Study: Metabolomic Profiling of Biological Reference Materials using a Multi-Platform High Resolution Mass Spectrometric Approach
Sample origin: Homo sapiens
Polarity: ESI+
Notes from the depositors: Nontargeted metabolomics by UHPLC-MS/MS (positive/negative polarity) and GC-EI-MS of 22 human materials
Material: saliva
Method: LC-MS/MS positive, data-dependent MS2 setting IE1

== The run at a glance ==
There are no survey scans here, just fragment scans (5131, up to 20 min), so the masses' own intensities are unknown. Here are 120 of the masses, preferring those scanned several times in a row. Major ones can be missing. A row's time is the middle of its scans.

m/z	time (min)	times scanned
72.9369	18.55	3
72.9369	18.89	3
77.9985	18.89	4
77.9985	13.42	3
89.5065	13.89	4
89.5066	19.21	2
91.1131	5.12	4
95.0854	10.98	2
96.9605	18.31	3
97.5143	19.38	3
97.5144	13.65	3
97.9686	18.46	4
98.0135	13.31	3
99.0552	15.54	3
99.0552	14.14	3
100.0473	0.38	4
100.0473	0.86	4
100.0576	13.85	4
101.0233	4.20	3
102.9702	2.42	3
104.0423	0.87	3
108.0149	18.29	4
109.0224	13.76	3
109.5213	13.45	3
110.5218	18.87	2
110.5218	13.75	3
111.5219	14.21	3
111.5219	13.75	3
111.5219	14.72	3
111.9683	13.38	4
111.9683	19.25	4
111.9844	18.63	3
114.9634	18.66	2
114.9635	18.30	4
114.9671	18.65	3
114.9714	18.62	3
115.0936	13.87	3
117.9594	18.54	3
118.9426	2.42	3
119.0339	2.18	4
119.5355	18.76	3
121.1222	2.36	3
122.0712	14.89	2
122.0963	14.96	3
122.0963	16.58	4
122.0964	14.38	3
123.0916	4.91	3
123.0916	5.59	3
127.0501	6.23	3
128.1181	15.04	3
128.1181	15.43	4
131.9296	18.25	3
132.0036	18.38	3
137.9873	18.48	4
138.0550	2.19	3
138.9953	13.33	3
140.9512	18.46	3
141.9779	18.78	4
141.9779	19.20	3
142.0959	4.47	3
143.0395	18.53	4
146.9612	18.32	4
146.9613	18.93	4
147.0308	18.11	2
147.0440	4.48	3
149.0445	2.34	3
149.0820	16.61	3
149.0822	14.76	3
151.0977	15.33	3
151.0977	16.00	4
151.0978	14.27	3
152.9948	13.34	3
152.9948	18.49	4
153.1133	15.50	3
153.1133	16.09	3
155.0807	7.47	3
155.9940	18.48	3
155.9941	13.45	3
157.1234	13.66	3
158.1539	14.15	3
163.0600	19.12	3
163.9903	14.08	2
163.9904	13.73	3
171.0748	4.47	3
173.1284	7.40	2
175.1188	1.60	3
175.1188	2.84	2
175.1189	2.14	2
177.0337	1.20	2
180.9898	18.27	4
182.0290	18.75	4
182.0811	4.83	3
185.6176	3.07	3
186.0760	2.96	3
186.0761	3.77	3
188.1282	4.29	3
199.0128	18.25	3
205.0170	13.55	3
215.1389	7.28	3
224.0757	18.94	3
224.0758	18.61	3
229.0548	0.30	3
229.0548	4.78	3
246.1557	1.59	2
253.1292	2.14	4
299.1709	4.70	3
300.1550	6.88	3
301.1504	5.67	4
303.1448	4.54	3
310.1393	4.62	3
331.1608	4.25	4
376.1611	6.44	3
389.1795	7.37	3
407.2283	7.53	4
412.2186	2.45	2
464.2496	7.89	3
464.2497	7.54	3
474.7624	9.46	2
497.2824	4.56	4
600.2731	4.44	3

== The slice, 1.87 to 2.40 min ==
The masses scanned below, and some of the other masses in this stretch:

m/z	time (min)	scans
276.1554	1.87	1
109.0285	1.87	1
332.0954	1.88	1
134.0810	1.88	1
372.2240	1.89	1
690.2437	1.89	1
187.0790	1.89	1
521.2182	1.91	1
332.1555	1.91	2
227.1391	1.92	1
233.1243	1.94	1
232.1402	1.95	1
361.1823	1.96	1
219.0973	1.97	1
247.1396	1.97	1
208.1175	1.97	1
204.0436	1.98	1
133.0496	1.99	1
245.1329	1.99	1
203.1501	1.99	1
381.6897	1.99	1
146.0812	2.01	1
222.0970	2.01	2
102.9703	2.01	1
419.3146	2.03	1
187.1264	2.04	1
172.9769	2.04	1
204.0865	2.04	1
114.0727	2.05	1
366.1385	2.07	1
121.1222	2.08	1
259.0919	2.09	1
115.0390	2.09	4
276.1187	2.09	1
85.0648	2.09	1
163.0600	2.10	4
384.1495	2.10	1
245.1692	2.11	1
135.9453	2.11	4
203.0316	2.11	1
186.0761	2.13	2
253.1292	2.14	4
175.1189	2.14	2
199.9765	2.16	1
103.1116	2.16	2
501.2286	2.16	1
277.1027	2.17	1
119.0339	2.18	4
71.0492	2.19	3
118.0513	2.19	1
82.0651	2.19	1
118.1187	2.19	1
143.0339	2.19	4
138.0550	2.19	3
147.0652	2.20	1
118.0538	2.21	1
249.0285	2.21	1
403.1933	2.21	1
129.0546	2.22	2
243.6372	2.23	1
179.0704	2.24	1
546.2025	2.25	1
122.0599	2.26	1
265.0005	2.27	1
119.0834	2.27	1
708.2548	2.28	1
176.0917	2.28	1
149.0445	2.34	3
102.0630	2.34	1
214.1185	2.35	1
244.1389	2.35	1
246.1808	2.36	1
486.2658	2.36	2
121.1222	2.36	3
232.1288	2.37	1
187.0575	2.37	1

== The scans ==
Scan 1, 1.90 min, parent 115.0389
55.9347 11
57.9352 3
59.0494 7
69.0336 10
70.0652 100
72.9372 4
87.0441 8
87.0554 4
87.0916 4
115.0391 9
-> Low-mass fragments fit 87.0441 C4H7O2+, 69.0336 C4H5O+, 59.0494 C3H7O+.

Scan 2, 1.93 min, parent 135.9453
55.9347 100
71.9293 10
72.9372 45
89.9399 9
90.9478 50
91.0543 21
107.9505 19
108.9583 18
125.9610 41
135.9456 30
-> Likely inorganic or metal-containing ion.

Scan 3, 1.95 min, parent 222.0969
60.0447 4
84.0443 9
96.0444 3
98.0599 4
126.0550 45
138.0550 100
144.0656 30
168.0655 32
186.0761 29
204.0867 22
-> [M+H]+, C8H15NO6, CC(=O)NC1C(O)OC(CO)C(O)C1O, N-acetylglucosamine [level 2] The isomer N-Acetyl-D-Mannosamine (CC(=O)NC(C=O)C(O)C(O)C(O)CO) fits about as well.
Peak assignments: 60.0447 C2H6NO+ | 84.0443 C4H6NO+ | 96.0444 C5H6NO+ | 98.0599 C5H8NO+ | 126.0550 C6H8NO2+ | 138.0550 C7H8NO2+ | 144.0656 C6H10NO3+ (C2H6O3 lost) | 168.0655 C8H10NO3+ (3 H2O lost) | 186.0761 C8H12NO4+ (2 H2O lost) | 204.0867 C8H14NO5+ (H2O lost)

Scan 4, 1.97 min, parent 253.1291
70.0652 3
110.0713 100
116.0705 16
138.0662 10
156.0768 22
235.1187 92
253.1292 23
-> Tentatively Histidylproline, NC(Cc1c[nH]cn1)C(=O)N1CCCC1C(=O)O or a related isomer (C11H16N4O3, [M+H]+).
Peak assignments: 110.0713 C5H8N3+ | 116.0705 C5H10NO2+ | 138.0662 C6H8N3O+ | 156.0768 C6H10N3O2+ (C5H7NO lost) | 235.1187 C11H15N4O2+ (H2O lost) | 253.1292 precursor

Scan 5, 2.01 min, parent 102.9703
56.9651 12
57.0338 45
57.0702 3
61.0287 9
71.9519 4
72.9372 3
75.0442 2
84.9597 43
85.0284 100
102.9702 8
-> Likely inorganic or metal-containing ion.

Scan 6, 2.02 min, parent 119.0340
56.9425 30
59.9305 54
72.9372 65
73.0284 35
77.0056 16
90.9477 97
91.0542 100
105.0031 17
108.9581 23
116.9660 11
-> Ion C4H7O4+, likely [M+H]+ of C4H6O4; structure open. Much of the strong signal is not assigned to this ion.

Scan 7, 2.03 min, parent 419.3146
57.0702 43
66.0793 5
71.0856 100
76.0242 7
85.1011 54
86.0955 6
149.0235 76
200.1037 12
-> Ion C26H43O4+, likely [M+H]+ of C26H42O4; structure open.
Peak assignments: 57.0702 C4H9+ | 71.0856 C5H11+ | 85.1011 C6H13+ | 149.0235 C8H5O3+

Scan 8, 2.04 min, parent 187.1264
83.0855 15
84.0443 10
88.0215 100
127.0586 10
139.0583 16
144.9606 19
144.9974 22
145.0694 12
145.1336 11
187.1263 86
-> Best ion formula, uncertain: C9H19N2S+. The call may need more than this one scan.
Structure candidates for C9H18N2S [M+H]+, most likely first: 3-cyclohexyl-1,1-dimethylthiourea, CN(C)C(=S)NC1CCCCC1 (51%) | something else (49%)
Peak assignments: 83.0855 C6H11+ | 88.0215 C3H6NS+ (C6H13N lost) | 127.0586 C7H11S+ (C2H8N2 lost) | 187.1263 precursor

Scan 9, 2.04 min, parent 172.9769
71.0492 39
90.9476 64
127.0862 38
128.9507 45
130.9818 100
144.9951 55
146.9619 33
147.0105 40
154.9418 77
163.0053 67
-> No confident match or formula.

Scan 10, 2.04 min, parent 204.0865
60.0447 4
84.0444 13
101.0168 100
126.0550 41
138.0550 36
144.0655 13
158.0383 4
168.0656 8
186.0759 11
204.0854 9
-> Appears at about the same time as scan 3, and the two masses fit one molecule, C8H15NO6, as [M+H]+ there and [M+H-H2O]+ here. The ion is then C8H14NO5+.
Peak assignments: 84.0444 C4H6NO+ | 126.0550 C6H8NO2+ (C2H6O3 lost) | 138.0550 C7H8NO2+ | 144.0655 C6H10NO3+ (C2H4O2 lost) | 168.0656 C8H10NO3+ (2 H2O lost) | 186.0759 C8H12NO4+ (H2O lost) | 204.0854 precursor

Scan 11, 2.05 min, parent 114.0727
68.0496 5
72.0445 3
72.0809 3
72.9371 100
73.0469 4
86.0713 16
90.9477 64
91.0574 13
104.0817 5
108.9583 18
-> Not annotated.

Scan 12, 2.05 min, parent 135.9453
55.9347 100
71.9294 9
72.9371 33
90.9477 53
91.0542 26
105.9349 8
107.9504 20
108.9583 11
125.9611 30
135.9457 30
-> Likely inorganic or metal-containing ion.

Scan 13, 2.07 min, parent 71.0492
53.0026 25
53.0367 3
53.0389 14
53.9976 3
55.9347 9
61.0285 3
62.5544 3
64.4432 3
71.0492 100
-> Best ion formula, uncertain: C4H7O+. This scan alone may not settle the call.

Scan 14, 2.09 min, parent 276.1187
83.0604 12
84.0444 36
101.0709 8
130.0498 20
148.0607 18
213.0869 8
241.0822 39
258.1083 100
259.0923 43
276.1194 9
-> Tentatively Gln-Glu, NC(=O)CCC(N)C(=O)NC(CCC(=O)O)C(=O)O or a related isomer (C10H17N3O6, [M+H]+).
Peak assignments: 83.0604 C4H7N2+ | 84.0444 C4H6NO+ | 101.0709 C4H9N2O+ | 130.0498 C5H8NO3+ | 148.0607 C5H10NO4+ | 213.0869 C9H13N2O4+ (CH5NO2 lost) | 241.0822 C10H13N2O5+ (H2O + NH3 lost) | 258.1083 C10H16N3O5+ (H2O lost) | 259.0923 C10H15N2O6+ (NH3 lost) | 276.1194 precursor

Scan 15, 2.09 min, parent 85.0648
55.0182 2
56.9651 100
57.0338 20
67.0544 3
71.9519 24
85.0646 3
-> Ion C5H9O+, likely [M+H]+ of C5H8O; structure open.

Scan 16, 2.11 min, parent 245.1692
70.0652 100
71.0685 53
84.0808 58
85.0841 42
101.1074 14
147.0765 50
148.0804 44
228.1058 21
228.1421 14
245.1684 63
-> Neutral losses: NH3 to 228.1421. Low-mass fragments fit 101.1074 C5H13N2+, 84.0808 C5H10N+, 70.0652 C4H8N+. Possible markers: 84.0808 (lysine or pipecolate immonium), 70.0652 (proline immonium).

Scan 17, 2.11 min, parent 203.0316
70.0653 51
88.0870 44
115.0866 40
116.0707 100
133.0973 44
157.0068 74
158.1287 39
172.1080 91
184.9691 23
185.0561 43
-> Low-mass fragments fit 70.0653 C4H8N+. Possible markers: 70.0653 (proline immonium).

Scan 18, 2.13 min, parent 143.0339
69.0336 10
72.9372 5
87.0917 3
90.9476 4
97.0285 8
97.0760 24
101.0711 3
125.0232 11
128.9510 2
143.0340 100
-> Ion C6H7O4+, likely [M+H]+ of C6H6O4; structure open.

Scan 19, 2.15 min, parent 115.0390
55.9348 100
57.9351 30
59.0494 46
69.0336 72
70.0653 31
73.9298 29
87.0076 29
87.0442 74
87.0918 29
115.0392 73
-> Neutral losses: CO to 87.0442, C2H4 to 87.0076, CH2O2 to 69.0336. Low-mass fragments fit 87.0442 C4H7O2+, 87.0076 C3H3O3+, 69.0336 C4H5O+, 59.0494 C3H7O+.

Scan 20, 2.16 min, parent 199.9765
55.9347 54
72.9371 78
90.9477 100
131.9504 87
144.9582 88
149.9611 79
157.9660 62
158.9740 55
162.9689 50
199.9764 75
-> Likely inorganic or metal-containing ion.

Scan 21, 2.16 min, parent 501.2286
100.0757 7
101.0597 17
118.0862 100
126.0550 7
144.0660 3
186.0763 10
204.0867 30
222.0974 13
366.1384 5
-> Ranked ion formulas (unconfirmed): C19H37N2O13+ 0.83. If C19H37N2O13+: assigned product ions: 366.1384 C14H24NO10+, 222.0974 C8H16NO6+, 204.0867 C8H14NO5+, 186.0763 C8H12NO4+, 126.0550 C6H8NO2+, 118.0862 C5H12NO2+, 101.0597 C5H9O2+, 100.0757 C5H10NO+.

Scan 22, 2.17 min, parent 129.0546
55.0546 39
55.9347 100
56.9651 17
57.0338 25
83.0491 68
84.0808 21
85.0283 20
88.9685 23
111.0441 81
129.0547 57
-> Neutral losses: H2O to 111.0441, CH2O2 to 83.0491, C2H2O3 to 55.0546. Low-mass fragments fit 111.0441 C6H7O2+, 85.0283 C4H5O2+, 83.0491 C5H7O+, 57.0338 C3H5O+, 55.0546 C4H7+.

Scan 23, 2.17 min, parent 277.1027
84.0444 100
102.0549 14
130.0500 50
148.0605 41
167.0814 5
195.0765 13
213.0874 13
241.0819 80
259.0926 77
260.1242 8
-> Ion C10H17N2O7+, likely [M+H]+ of C10H16N2O7; structure open.
Structure candidates for C10H16N2O7 [M+H]+, most likely first: Glu-glu, NC(CCC(=O)O)C(=O)NC(CCC(=O)O)C(=O)O (19%) | .gamma.-Glutamyl-L-glutamic Acid, NC(CCC(=O)NC(CCC(=O)O)C(=O)O)C(=O)O (4%) | something else (77%)
Peak assignments: 84.0444 C4H6NO+ | 102.0549 C4H8NO2+ | 130.0500 C5H8NO3+ | 148.0605 C5H10NO4+ | 167.0814 C8H11N2O2+ | 195.0765 C9H11N2O3+ | 213.0874 C9H13N2O4+ (CH2O2 + H2O lost) | 241.0819 C10H13N2O5+ (2 H2O lost) | 259.0926 C10H15N2O6+ (H2O lost)

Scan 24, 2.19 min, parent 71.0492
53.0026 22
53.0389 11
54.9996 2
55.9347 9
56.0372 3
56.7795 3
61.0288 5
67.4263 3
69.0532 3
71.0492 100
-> Best ion formula, uncertain: C4H7O+.

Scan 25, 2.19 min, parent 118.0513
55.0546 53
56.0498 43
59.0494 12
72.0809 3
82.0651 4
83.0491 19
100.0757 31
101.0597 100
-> Low-mass fragments fit 59.0494 C3H7O+, 56.0498 C3H6N+, 55.0546 C4H7+.

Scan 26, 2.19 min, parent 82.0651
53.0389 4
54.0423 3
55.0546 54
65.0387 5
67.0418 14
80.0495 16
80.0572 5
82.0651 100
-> The ion is C5H8N+. May be an in-source fragment.
Peak assignments: 53.0389 C4H5+ (CH3N lost) | 55.0546 C4H7+ (HCN lost) | 65.0387 C5H5+ (NH3 lost) | 82.0651 precursor

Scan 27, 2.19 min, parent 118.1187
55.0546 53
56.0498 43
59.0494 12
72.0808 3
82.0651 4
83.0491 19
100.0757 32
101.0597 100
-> No confident match or formula.

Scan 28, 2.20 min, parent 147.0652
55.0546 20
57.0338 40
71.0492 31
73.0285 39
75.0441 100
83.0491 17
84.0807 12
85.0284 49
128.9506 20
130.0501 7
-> Best formula C6H10O4 as [M+H]+; not identified further.
Peak assignments: 55.0546 C4H7+ (C2H4O4 lost) | 57.0338 C3H5O+ (C3H6O3 lost) | 71.0492 C4H7O+ (C2H4O3 lost) | 73.0285 C3H5O2+ (C3H6O2 lost) | 75.0441 C3H7O2+ (C3H4O2 lost) | 83.0491 C5H7O+ (CH2O2 + H2O lost) | 85.0284 C4H5O2+ (C2H6O2 lost)

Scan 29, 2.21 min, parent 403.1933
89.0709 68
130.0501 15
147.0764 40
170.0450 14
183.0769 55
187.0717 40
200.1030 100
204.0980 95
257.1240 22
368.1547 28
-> Ion C15H27N6O7+, likely [M+H]+ of C15H26N6O7; structure open.
Structure candidates for C15H26N6O7 [M+H]+, most likely first: CC(N)C(=O)NC(CCC(N)=O)C(=O)NCC(=O)NC(CCC(N)=O)C(=O)O (in silico) (21%) | something else (79%)
Peak assignments: 89.0709 C3H9N2O+ | 130.0501 C5H8NO3+ | 147.0764 C5H11N2O3+ | 170.0450 C7H8NO4+ | 183.0769 C8H11N2O3+ | 200.1030 C8H14N3O3+ | 204.0980 C7H14N3O4+ | 257.1240 C10H17N4O4+

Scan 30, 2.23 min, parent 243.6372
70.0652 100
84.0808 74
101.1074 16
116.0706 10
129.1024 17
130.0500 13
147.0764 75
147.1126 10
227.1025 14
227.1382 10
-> Not annotated.

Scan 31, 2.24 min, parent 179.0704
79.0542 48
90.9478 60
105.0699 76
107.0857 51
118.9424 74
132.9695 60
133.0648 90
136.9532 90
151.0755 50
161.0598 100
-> Neutral losses: H2O to 161.0598, CO to 151.0755, CH2O2 to 133.0648, C2H2O3 to 105.0699. Low-mass fragments fit 151.0755 C9H11O2+, 107.0857 C8H11+, 105.0699 C8H9+, 79.0542 C6H7+.

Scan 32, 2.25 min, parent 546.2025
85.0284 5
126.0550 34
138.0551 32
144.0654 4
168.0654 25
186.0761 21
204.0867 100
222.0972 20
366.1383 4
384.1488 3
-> Tentatively beta-Galp-(1->4)-Glcp-(1->3)-GalpNAc, CC(=O)NC1C(O)OC(CO)C(O)C1OC1OC(CO)C(OC2OC(CO)C(O)C(O)C2O)C(O)C1O or a related isomer (C20H35NO16, [M+H]+).
Peak assignments: 85.0284 C4H5O2+ | 126.0550 C6H8NO2+ | 138.0551 C7H8NO2+ | 144.0654 C6H10NO3+ | 168.0654 C8H10NO3+ | 186.0761 C8H12NO4+ | 204.0867 C8H14NO5+ | 222.0972 C8H16NO6+ | 366.1383 C14H24NO10+

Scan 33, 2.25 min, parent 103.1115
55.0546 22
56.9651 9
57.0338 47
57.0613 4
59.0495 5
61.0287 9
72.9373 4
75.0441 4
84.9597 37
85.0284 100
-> Ion C6H15O+, likely [M+H]+ of C6H14O; structure open. Much of the strong signal is not assigned to this ion.

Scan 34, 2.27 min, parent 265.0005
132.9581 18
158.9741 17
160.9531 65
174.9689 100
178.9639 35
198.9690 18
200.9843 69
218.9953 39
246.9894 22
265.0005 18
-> Likely inorganic or metal-containing ion.

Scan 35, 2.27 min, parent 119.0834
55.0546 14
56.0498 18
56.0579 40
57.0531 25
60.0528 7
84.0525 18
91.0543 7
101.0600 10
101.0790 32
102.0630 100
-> Low-mass fragments fit 56.0498 C3H6N+, 55.0546 C4H7+.

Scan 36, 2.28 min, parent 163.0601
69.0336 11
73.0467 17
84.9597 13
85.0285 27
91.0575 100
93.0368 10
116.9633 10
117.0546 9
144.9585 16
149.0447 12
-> Best ion formula, uncertain: C6H11O5+. Much of the strong signal is not assigned to this ion.

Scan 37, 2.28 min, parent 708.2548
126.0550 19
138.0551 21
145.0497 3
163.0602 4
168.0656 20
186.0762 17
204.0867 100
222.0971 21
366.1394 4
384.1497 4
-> Tentatively (a-mannosyl)2-b-mannosyl-N-acetylglucosamine, CC(=O)NC1C(O)OC(CO)C(OC2OC(CO)C(O)C(OC3OC(CO)C(O)C(OC4OC(CO)C(O)C(O)C4O)C3O)C2O)C1O or a related isomer (C26H45NO21, [M+H]+). Likely class: Organooxygen compounds.
Peak assignments: 126.0550 C6H8NO2+ | 138.0551 C7H8NO2+ | 168.0656 C8H10NO3+ | 186.0762 C8H12NO4+ | 204.0867 C8H14NO5+ | 222.0971 C8H16NO6+ | 366.1394 C14H24NO10+ | 384.1497 C14H26NO11+

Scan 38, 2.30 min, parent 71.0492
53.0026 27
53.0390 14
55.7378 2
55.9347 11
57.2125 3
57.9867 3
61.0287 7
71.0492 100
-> Best ion formula, uncertain: C4H7O+.

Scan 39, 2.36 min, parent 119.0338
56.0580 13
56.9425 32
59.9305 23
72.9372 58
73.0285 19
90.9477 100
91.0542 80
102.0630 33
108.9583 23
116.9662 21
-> Ion C4H7O4+, likely [M+H]+ of C4H6O4; structure open. Much of the strong signal is not assigned to this ion.

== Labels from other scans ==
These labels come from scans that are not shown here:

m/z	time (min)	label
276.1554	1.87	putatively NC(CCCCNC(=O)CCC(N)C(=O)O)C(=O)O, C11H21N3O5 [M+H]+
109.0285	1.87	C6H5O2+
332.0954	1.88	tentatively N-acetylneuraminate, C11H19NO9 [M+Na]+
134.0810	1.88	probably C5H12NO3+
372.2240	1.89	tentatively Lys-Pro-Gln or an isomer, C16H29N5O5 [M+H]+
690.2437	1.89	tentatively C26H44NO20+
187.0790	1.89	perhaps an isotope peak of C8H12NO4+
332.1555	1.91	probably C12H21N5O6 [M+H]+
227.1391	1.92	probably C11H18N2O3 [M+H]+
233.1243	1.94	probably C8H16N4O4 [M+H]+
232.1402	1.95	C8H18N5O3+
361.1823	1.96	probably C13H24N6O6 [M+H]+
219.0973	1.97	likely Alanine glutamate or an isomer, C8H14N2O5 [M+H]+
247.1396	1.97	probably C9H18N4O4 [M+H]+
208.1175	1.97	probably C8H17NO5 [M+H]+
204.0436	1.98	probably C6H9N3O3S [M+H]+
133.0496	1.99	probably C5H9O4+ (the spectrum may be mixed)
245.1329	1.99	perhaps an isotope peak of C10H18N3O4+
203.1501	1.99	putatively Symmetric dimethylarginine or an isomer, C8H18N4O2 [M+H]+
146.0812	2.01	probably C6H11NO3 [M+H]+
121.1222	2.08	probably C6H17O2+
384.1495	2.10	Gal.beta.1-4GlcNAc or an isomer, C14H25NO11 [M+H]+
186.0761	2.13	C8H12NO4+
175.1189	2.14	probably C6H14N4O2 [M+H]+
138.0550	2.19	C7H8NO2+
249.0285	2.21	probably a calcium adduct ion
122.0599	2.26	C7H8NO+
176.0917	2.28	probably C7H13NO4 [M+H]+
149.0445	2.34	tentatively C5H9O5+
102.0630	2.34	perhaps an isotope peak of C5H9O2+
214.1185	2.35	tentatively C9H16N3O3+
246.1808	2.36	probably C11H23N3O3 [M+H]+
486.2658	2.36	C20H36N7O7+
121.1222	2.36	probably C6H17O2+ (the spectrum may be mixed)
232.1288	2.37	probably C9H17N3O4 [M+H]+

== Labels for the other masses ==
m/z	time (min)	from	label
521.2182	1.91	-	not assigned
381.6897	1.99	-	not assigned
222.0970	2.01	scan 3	putatively N-acetylglucosamine or an isomer, C8H15NO6 [M+H]+
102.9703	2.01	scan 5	probably an inorganic or metal-containing ion
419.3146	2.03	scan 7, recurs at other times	probably C26H42O4 [M+H]+ (perhaps background, or a peak's tail)
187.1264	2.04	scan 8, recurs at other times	tentatively C9H19N2S+ (perhaps background, or a peak's tail)
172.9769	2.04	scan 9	not assigned
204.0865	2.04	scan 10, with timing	probably [M+H-H2O]+ of the molecule that gives 222.0970 (putatively N-acetylglucosamine or an isomer)
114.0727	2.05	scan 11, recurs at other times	not assigned (perhaps background, or a peak's tail)
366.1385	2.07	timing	probably [M+H-H2O]+ of the molecule that gives 384.1495 (Gal.beta.1-4GlcNAc or an isomer)
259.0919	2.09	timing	probably [M+H-NH3]+ of the molecule that gives 276.1187 (tentatively Gln-Glu or an isomer)
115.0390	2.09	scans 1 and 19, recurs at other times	not assigned (perhaps background, or a peak's tail)
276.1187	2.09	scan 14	tentatively Gln-Glu or an isomer, C10H17N3O6 [M+H]+
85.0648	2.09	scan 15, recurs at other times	probably C5H8O [M+H]+ (perhaps background, or a peak's tail)
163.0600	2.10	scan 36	tentatively C6H11O5+ (the spectrum may be mixed)
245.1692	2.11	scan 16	not assigned
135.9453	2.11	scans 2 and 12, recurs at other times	probably an inorganic or metal-containing ion (perhaps background, or a peak's tail)
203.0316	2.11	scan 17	not assigned
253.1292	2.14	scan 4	tentatively Histidylproline or an isomer, C11H16N4O3 [M+H]+
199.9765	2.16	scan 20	probably an inorganic or metal-containing ion
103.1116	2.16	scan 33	probably C6H14O [M+H]+ (the spectrum may be mixed)
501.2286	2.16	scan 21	not assigned
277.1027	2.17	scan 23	probably C10H16N2O7 [M+H]+
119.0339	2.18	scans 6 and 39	probably C4H6O4 [M+H]+ (the spectrum may be mixed)
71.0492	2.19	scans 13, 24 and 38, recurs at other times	tentatively C4H7O+ (perhaps background, or a peak's tail)
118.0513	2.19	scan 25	not assigned
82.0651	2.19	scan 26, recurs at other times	probably C5H8N+ (perhaps background, or a peak's tail)
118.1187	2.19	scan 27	not assigned
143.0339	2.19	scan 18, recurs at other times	probably C6H6O4 [M+H]+ (perhaps background, or a peak's tail)
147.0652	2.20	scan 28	probably C6H10O4 [M+H]+
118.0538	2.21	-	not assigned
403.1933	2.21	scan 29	probably C15H26N6O7 [M+H]+
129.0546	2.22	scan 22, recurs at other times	not assigned (perhaps background, or a peak's tail)
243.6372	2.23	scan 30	not assigned
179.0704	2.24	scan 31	not assigned
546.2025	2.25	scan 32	tentatively beta-Galp-(1->4)-Glcp-(1->3)-GalpNAc or an isomer, C20H35NO16 [M+H]+
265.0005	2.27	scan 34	probably an inorganic or metal-containing ion
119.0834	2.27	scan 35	not assigned
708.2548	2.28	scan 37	tentatively (a-mannosyl)2-b-mannosyl-N-acetylglucosamine or an isomer, C26H45NO21 [M+H]+
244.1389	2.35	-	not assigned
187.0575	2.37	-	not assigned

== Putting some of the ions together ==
- At 2.01 min, 2 masses probably come from one molecule, putatively N-acetylglucosamine or an isomer (C8H15NO6): 222.0970 [M+H]+ and 204.0865 [M+H-H2O]+.
- At 2.09 min, 2 masses probably come from one molecule, tentatively Gln-Glu or an isomer (C10H17N3O6): 276.1187 [M+H]+ and 259.0919 [M+H-NH3]+.
- At 2.10 min, 2 masses probably come from one molecule, Gal.beta.1-4GlcNAc or an isomer (C14H25NO11): 384.1495 [M+H]+ and 366.1385 [M+H-H2O]+.